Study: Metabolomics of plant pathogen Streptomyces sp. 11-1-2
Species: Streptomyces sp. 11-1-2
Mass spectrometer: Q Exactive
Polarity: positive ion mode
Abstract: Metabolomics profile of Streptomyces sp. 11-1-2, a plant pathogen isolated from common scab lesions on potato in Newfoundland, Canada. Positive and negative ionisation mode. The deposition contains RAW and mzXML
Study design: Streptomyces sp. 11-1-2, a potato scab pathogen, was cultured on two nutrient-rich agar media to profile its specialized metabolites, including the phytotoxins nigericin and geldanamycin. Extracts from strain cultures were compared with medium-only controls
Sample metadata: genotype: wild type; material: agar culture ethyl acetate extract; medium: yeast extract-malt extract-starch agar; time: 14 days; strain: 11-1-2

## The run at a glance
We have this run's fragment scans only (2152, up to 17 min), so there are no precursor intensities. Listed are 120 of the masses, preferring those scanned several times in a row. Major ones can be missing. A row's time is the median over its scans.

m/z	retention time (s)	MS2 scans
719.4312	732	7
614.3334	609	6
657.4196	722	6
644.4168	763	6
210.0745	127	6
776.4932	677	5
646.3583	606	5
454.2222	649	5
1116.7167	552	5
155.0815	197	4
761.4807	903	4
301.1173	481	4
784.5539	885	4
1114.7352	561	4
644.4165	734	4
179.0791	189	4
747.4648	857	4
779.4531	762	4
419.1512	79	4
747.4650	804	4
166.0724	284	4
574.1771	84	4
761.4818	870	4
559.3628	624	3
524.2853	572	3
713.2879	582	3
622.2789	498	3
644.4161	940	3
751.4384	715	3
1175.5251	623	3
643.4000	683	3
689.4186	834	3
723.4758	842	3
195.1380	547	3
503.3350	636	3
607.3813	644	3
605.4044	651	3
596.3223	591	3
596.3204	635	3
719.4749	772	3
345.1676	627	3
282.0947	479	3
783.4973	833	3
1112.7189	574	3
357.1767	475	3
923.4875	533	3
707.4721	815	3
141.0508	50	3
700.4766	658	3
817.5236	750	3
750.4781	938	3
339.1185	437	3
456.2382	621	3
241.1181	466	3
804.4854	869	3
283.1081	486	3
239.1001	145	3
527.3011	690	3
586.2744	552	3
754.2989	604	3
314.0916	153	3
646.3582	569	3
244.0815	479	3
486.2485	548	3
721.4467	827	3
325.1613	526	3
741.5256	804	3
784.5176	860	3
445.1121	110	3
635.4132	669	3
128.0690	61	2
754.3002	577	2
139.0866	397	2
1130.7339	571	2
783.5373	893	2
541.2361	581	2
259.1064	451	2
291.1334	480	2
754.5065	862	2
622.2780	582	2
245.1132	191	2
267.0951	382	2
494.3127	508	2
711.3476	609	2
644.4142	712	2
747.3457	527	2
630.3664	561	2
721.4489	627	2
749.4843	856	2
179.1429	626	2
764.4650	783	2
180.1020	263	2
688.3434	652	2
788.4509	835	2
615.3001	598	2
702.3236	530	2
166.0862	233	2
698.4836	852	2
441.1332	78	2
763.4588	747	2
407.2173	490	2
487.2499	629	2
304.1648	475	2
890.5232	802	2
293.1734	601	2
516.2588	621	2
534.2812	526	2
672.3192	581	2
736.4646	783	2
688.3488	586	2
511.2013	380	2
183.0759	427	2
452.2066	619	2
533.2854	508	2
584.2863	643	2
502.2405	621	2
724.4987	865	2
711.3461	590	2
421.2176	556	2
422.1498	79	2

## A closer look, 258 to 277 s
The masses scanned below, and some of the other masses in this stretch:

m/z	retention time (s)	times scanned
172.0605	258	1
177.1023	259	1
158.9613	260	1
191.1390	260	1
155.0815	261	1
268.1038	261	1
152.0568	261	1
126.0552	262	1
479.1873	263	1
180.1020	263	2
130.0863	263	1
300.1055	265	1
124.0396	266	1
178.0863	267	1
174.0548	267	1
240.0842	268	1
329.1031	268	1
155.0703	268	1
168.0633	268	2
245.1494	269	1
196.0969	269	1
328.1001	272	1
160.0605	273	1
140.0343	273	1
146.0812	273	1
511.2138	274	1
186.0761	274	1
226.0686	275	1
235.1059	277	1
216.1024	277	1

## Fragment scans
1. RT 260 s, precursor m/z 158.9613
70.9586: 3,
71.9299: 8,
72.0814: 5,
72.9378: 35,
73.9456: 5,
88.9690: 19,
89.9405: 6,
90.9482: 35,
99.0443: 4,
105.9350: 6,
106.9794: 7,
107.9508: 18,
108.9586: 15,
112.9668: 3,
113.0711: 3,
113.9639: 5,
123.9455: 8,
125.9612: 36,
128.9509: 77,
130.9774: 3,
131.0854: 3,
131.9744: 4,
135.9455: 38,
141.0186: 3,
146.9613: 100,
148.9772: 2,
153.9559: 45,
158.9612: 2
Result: Likely salt cluster ion.

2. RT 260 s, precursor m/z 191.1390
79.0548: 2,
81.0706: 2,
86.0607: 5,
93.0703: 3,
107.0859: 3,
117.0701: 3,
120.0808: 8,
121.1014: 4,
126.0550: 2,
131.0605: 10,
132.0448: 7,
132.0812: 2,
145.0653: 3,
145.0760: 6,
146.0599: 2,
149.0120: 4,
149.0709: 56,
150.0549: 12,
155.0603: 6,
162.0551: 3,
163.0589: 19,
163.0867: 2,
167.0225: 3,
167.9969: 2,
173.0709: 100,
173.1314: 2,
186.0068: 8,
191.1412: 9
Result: Formula: undetermined. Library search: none.

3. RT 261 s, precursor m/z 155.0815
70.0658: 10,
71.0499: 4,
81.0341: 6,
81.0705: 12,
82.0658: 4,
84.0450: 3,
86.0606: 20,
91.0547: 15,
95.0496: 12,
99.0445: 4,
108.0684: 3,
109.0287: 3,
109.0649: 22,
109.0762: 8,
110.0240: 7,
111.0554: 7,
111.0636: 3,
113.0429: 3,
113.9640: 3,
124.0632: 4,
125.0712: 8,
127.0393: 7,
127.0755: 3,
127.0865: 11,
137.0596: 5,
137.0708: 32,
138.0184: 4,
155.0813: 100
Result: Ion formula C7H11N2O2+; adduct and structure open.
Peak formulas, by exact mass: 155.0813 = C7H11N2O2+ (precursor) | 137.0708 = C7H9N2O+ (loss of H2O) | 127.0865 = C6H11N2O+ (loss of CO) | 125.0712 = C6H9N2O+ (loss of CH2O) | 124.0632 = C6H8N2O+• | 111.0554 = C5H7N2O+ (loss of C2H4O) | 110.0240 = C5H4NO2+ (loss of C2H7N) | 109.0762 = C6H9N2+ (loss of CH2O2) | 109.0287 = C6H5O2+ (loss of CH6N2) | 99.0445 = C5H7O2+ (loss of C2H4N2) | 95.0496 = C6H7O+ (loss of CH4N2O) | 86.0606 = C4H8NO+ (loss of C3H3NO) | 84.0450 = C4H6NO+ (loss of C3H5NO) | 82.0658 = C5H8N+ (loss of C2H3NO2) | 81.0705 = C6H9+ (loss of CH2N2O2) | 81.0341 = C5H5O+ (loss of C2H6N2O) | 71.0499 = C4H7O+ (loss of C3H4N2O) | 70.0658 = C4H8N+ (loss of C3H3NO2)

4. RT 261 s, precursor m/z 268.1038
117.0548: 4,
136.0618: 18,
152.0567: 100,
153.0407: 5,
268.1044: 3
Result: [M+H]+ of C10H13N5O4; best candidate, uncertain: 2'-Deoxyguanosine, N=c1nc(O)c2ncn(C3CC(O)C(CO)O3)c2[nH]1.
Structure candidates for C10H13N5O4 [M+H]+, most likely first: 2'-Deoxyguanosine, N=c1nc(O)c2ncn(C3CC(O)C(CO)O3)c2[nH]1 0.58 | other 0.42
Peak formulas, by exact mass: 268.1044 = C10H14N5O4+ (precursor) | 153.0407 = C5H5N4O2+ | 152.0567 = C5H6N5O+ | 136.0618 = C5H6N5+

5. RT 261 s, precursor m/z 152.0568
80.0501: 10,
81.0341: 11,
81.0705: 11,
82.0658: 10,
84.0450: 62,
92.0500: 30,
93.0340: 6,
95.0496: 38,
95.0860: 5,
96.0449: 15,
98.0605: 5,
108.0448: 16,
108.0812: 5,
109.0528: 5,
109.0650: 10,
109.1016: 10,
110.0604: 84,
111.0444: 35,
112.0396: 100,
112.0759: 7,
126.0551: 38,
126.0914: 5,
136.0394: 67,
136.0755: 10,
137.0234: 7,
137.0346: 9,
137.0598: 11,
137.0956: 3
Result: Ion formula probably C5H6N5O+. This scan alone may not settle the call. Some main peaks are unassigned, so the spectrum may be mixed.

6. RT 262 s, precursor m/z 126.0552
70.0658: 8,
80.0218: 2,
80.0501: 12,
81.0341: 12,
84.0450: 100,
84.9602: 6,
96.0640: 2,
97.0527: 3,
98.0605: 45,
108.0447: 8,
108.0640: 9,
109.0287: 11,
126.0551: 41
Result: Ion formula C6H8NO2+; adduct and structure open.
Peak formulas, by exact mass: 126.0551 = C6H8NO2+ (precursor) | 109.0287 = C6H5O2+ (loss of NH3) | 108.0447 = C6H6NO+ (loss of H2O) | 98.0605 = C5H8NO+ (loss of CO) | 84.0450 = C4H6NO+ (loss of C2H2O) | 81.0341 = C5H5O+ (loss of CH3NO) | 80.0501 = C5H6N+ (loss of CH2O2) | 70.0658 = C4H8N+ (loss of C2O2)

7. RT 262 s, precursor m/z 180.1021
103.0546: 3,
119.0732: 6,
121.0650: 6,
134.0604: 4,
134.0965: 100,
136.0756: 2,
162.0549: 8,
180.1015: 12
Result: Likely formula C10H13NO2 ([M+H]+, ion C10H14NO2+).
Peak formulas, by exact mass: 180.1015 = C10H14NO2+ (precursor) | 134.0965 = C9H12N+ (loss of CH2O2) | 134.0604 = C8H8NO+ (loss of C2H6O) | 121.0650 = C8H9O+ (loss of C2H5NO)

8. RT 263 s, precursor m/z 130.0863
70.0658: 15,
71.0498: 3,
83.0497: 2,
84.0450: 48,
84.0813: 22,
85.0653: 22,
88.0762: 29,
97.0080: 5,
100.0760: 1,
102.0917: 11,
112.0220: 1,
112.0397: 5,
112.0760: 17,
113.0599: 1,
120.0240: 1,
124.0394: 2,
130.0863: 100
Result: Likely formula C6H11NO2 ([M+H]+, ion C6H12NO2+).
Peak formulas, by exact mass: 130.0863 = C6H12NO2+ (precursor) | 112.0760 = C6H10NO+ (loss of H2O) | 102.0917 = C5H12NO+ (loss of CO) | 88.0762 = C4H10NO+ (loss of C2H2O) | 85.0653 = C5H9O+ (loss of CH3NO) | 84.0813 = C5H10N+ (loss of CH2O2) | 84.0450 = C4H6NO+ (loss of C2H6O) | 71.0498 = C4H7O+ (loss of C2H5NO) | 70.0658 = C4H8N+ (loss of C2H4O2)

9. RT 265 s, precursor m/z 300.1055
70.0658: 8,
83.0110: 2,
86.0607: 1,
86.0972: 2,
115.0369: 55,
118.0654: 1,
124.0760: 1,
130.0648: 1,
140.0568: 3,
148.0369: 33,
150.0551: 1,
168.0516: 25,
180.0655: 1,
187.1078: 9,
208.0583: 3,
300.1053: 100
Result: Likely formula C11H19NO7 ([M+Na]+, ion C11H19NNaO7+).
Peak formulas, by exact mass: 300.1053 = C11H19NNaO7+ (precursor) | 208.0583 = C8H11NNaO4+ (loss of C3H8O3) | 148.0369 = C6H7NNaO2+ | 115.0369 = C3H8NaO3+ | 70.0658 = C4H8N+

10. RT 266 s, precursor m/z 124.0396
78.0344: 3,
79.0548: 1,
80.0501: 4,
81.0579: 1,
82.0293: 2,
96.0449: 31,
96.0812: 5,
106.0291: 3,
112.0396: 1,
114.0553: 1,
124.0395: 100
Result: Ion formula C6H6NO2+; adduct and structure open.
Peak formulas, by exact mass: 124.0395 = C6H6NO2+ (precursor) | 106.0291 = C6H4NO+ (loss of H2O) | 96.0449 = C5H6NO+ (loss of CO) | 82.0293 = C4H4NO+ (loss of C2H2O) | 80.0501 = C5H6N+ (loss of CO2) | 78.0344 = C5H4N+ (loss of CH2O2)

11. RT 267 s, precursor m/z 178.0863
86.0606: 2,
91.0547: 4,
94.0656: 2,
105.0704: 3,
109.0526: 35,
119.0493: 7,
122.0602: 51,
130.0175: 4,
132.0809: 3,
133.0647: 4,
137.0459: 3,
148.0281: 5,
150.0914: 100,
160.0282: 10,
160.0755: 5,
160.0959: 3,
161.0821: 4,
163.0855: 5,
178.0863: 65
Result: Ion formula C10H12NO2+; adduct and structure open.
Peak formulas, by exact mass: 178.0863 = C10H12NO2+ (precursor) | 160.0755 = C10H10NO+ (loss of H2O) | 150.0914 = C9H12NO+ (loss of CO) | 122.0602 = C7H8NO+ (loss of C3H4O) | 119.0493 = C8H7O+ (loss of C2H5NO) | 109.0526 = C6H7NO+• | 91.0547 = C7H7+ (loss of C3H5NO2)

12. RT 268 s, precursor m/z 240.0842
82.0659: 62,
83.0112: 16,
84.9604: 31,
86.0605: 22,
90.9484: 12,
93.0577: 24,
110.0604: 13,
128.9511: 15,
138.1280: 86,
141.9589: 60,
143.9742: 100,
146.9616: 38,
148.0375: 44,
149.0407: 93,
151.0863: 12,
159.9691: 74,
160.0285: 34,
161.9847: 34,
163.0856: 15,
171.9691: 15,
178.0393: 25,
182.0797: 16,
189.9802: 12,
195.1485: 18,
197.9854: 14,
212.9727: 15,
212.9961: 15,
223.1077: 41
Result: By mass alone: 110.0604 C6H8NO+, 86.0605 C4H8NO+. Formula: undetermined. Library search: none.

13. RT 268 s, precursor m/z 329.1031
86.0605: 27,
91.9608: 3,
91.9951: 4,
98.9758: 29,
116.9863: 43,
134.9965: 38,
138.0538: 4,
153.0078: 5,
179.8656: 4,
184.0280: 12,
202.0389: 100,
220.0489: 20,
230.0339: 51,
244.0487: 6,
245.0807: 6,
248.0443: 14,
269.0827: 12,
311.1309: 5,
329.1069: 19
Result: Mass differences fit C2H4O2 to 269.0827. By mass alone: 86.0605 C4H8NO+. Formula: undetermined. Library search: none.

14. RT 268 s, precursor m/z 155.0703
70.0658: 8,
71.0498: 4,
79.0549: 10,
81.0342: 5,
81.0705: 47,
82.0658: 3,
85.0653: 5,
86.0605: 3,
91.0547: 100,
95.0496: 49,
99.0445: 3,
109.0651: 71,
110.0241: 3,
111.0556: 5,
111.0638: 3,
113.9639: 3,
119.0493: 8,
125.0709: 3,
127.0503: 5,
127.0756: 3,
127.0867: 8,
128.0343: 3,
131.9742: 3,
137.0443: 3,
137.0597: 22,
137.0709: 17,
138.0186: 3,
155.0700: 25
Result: Likely formula C8H10O3 ([M+H]+, ion C8H11O3+).
Peak formulas, by exact mass: 155.0700 = C8H11O3+ (precursor) | 137.0597 = C8H9O2+ (loss of H2O) | 119.0493 = C8H7O+ (loss of 2 H2O) | 109.0651 = C7H9O+ (loss of CH2O2) | 95.0496 = C6H7O+ (loss of C2H4O2) | 91.0547 = C7H7+ (loss of CH2O2 + H2O) | 85.0653 = C5H9O+ (loss of C3H2O2) | 81.0705 = C6H9+ (loss of C2H2O3) | 81.0342 = C5H5O+ (loss of C3H6O2) | 79.0549 = C6H7+ (loss of C2H4O3) | 71.0498 = C4H7O+ (loss of C4H4O2)

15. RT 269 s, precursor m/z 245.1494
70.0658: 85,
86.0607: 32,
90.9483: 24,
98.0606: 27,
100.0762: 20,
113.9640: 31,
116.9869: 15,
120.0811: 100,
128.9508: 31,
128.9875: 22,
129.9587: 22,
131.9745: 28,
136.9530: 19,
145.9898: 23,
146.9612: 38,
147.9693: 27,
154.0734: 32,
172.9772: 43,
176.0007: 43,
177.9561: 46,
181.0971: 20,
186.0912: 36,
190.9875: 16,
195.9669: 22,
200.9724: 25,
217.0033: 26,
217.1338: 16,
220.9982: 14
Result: By mass alone: 100.0762 C5H10NO+, 98.0606 C5H8NO+. Formula: undetermined. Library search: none.

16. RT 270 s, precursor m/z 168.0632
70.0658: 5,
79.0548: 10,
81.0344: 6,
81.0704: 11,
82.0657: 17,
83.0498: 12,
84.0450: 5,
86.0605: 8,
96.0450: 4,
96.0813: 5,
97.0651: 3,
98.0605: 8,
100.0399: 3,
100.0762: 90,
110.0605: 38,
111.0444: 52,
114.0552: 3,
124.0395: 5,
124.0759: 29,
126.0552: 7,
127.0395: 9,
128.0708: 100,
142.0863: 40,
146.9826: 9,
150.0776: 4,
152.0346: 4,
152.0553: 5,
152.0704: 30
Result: Likely formula C6H11NO3 ([M+Na]+, ion C6H11NNaO3+). This ion alone may not settle the call.
Peak formulas, by exact mass: 128.0708 = C6H10NO2+ (loss of HNaO) | 127.0395 = C6H7O3+ | 126.0552 = C6H8NO2+ | 111.0444 = C6H7O2+ | 110.0605 = C6H8NO+ | 100.0762 = C5H10NO+ (loss of CHNaO2) | 98.0605 = C5H8NO+ (loss of CH3NaO2) | 86.0605 = C4H8NO+ (loss of C2H3NaO2) | 84.0450 = C4H6NO+ (loss of C2H5NaO2) | 83.0498 = C5H7O+ (loss of CH4NNaO2) | 82.0657 = C5H8N+ (loss of CH3NaO3) | 81.0704 = C6H9+ (loss of H2NNaO3) | 81.0344 = C5H5O+ | 79.0548 = C6H7+ | 70.0658 = C4H8N+ (loss of C2H3NaO3)

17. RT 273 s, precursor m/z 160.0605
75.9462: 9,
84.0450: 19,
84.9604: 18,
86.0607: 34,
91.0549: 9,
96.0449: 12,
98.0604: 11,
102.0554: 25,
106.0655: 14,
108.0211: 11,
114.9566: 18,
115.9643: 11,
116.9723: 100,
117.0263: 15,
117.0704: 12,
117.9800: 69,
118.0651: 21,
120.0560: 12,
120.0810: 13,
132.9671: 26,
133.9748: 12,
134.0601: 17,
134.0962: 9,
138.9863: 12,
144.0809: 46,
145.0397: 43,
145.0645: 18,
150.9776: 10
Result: Ion formula C6H10NO4+; adduct and structure open. This ion alone may not settle the call. Some main peaks are unassigned, so the spectrum may be mixed.

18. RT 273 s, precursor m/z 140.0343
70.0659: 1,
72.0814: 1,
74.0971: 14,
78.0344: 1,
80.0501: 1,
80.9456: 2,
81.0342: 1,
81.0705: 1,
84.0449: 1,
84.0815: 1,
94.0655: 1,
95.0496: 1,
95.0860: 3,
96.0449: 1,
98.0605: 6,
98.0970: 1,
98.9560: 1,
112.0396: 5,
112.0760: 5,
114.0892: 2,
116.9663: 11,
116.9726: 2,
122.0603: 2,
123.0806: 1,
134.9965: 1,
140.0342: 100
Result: Likely formula C6H5NO3 ([M+H]+, ion C6H6NO3+).

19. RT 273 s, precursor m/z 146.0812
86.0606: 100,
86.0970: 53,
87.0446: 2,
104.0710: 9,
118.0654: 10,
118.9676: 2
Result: Likely formula C6H11NO3 ([M+H]+, ion C6H12NO3+).
Peak formulas, by exact mass: 104.0710 = C4H10NO2+ (loss of C2H2O) | 86.0606 = C4H8NO+ (loss of C2H4O2)

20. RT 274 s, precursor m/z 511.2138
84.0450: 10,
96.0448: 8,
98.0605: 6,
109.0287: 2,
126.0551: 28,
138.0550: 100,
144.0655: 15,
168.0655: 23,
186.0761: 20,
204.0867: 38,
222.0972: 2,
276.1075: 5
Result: Ion formula C20H35N2O13+; adduct and structure open.
Peak formulas, by exact mass: 276.1075 = C11H18NO7+ | 204.0867 = C8H14NO5+ | 186.0761 = C8H12NO4+ | 168.0655 = C8H10NO3+ | 144.0655 = C6H10NO3+ | 138.0550 = C7H8NO2+ | 126.0551 = C6H8NO2+ | 98.0605 = C5H8NO+ | 96.0448 = C5H6NO+ | 84.0450 = C4H6NO+

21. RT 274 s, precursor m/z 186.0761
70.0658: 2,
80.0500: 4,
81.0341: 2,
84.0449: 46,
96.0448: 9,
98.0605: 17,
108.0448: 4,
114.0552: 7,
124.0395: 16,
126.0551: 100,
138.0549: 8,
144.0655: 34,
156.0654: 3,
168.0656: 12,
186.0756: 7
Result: Ion formula C8H12NO4+; adduct and structure open.
Peak formulas, by exact mass: 186.0756 = C8H12NO4+ (precursor) | 168.0656 = C8H10NO3+ (loss of H2O) | 144.0655 = C6H10NO3+ (loss of C2H2O) | 138.0549 = C7H8NO2+ (loss of CH4O2) | 126.0551 = C6H8NO2+ (loss of C2H4O2) | 124.0395 = C6H6NO2+ (loss of C2H6O2) | 114.0552 = C5H8NO2+ (loss of C3H4O2) | 98.0605 = C5H8NO+ (loss of C3H4O3) | 96.0448 = C5H6NO+ (loss of C3H6O3) | 84.0449 = C4H6NO+ | 80.0500 = C5H6N+

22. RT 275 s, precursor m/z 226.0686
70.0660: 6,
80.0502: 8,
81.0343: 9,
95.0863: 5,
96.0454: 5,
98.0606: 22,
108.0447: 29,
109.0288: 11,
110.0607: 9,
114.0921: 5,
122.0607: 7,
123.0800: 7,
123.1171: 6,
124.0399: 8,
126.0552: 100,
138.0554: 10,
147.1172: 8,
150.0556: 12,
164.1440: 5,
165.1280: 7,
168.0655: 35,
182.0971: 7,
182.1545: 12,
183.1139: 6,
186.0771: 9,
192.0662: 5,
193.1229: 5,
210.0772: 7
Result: Ion formula probably C8H13NNaO5+. This ion alone may not settle the call.
Peak formulas, by exact mass: 186.0771 = C8H12NO4+ (loss of HNaO) | 168.0655 = C8H10NO3+ | 150.0556 = C8H8NO2+ | 138.0554 = C7H8NO2+ | 126.0552 = C6H8NO2+ | 124.0399 = C6H6NO2+ | 123.0800 = C8H11O+ | 122.0607 = C7H8NO+ | 114.0921 = C6H12NO+ | 110.0607 = C6H8NO+ | 109.0288 = C6H5O2+ | 108.0447 = C6H6NO+ | 98.0606 = C5H8NO+ | 96.0454 = C5H6NO+ | 95.0863 = C7H11+ | 81.0343 = C5H5O+ | 80.0502 = C5H6N+ | 70.0660 = C4H8N+

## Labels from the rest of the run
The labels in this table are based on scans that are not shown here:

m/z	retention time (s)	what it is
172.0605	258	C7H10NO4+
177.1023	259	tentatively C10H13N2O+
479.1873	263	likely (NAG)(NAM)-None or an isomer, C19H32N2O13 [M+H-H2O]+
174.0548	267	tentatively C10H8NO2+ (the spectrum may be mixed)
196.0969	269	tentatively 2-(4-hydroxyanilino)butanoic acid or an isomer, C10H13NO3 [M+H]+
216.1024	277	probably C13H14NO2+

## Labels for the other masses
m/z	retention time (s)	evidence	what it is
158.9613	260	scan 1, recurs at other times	probably a salt cluster ion (perhaps background, or a peak's tail)
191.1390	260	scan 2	unknown
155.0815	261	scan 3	C7H11N2O2+
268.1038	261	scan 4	tentatively 2'-Deoxyguanosine, C10H13N5O4 [M+H]+
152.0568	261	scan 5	tentatively C5H6N5O+ (the spectrum may be mixed)
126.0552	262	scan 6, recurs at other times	C6H8NO2+ (perhaps background, or a peak's tail)
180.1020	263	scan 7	probably C10H13NO2 [M+H]+
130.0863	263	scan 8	probably C6H11NO2 [M+H]+
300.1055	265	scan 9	probably C11H19NO7 [M+Na]+
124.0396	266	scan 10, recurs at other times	C6H6NO2+ (perhaps background, or a peak's tail)
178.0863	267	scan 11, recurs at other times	C10H12NO2+ (perhaps background, or a peak's tail)
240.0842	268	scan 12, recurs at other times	unknown (perhaps background, or a peak's tail)
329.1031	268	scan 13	unknown
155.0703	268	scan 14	probably C8H10O3 [M+H]+
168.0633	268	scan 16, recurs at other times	probably C6H11NO3 [M+Na]+ (perhaps background, or a peak's tail)
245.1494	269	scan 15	unknown
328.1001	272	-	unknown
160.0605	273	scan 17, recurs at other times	probably C6H10NO4+ (the spectrum may be mixed) (perhaps background, or a peak's tail)
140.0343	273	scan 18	probably C6H5NO3 [M+H]+
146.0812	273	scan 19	probably C6H11NO3 [M+H]+
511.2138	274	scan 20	C20H35N2O13+
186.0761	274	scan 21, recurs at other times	C8H12NO4+ (perhaps background, or a peak's tail)
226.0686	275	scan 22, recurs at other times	tentatively C8H13NNaO5+ (perhaps background, or a peak's tail)
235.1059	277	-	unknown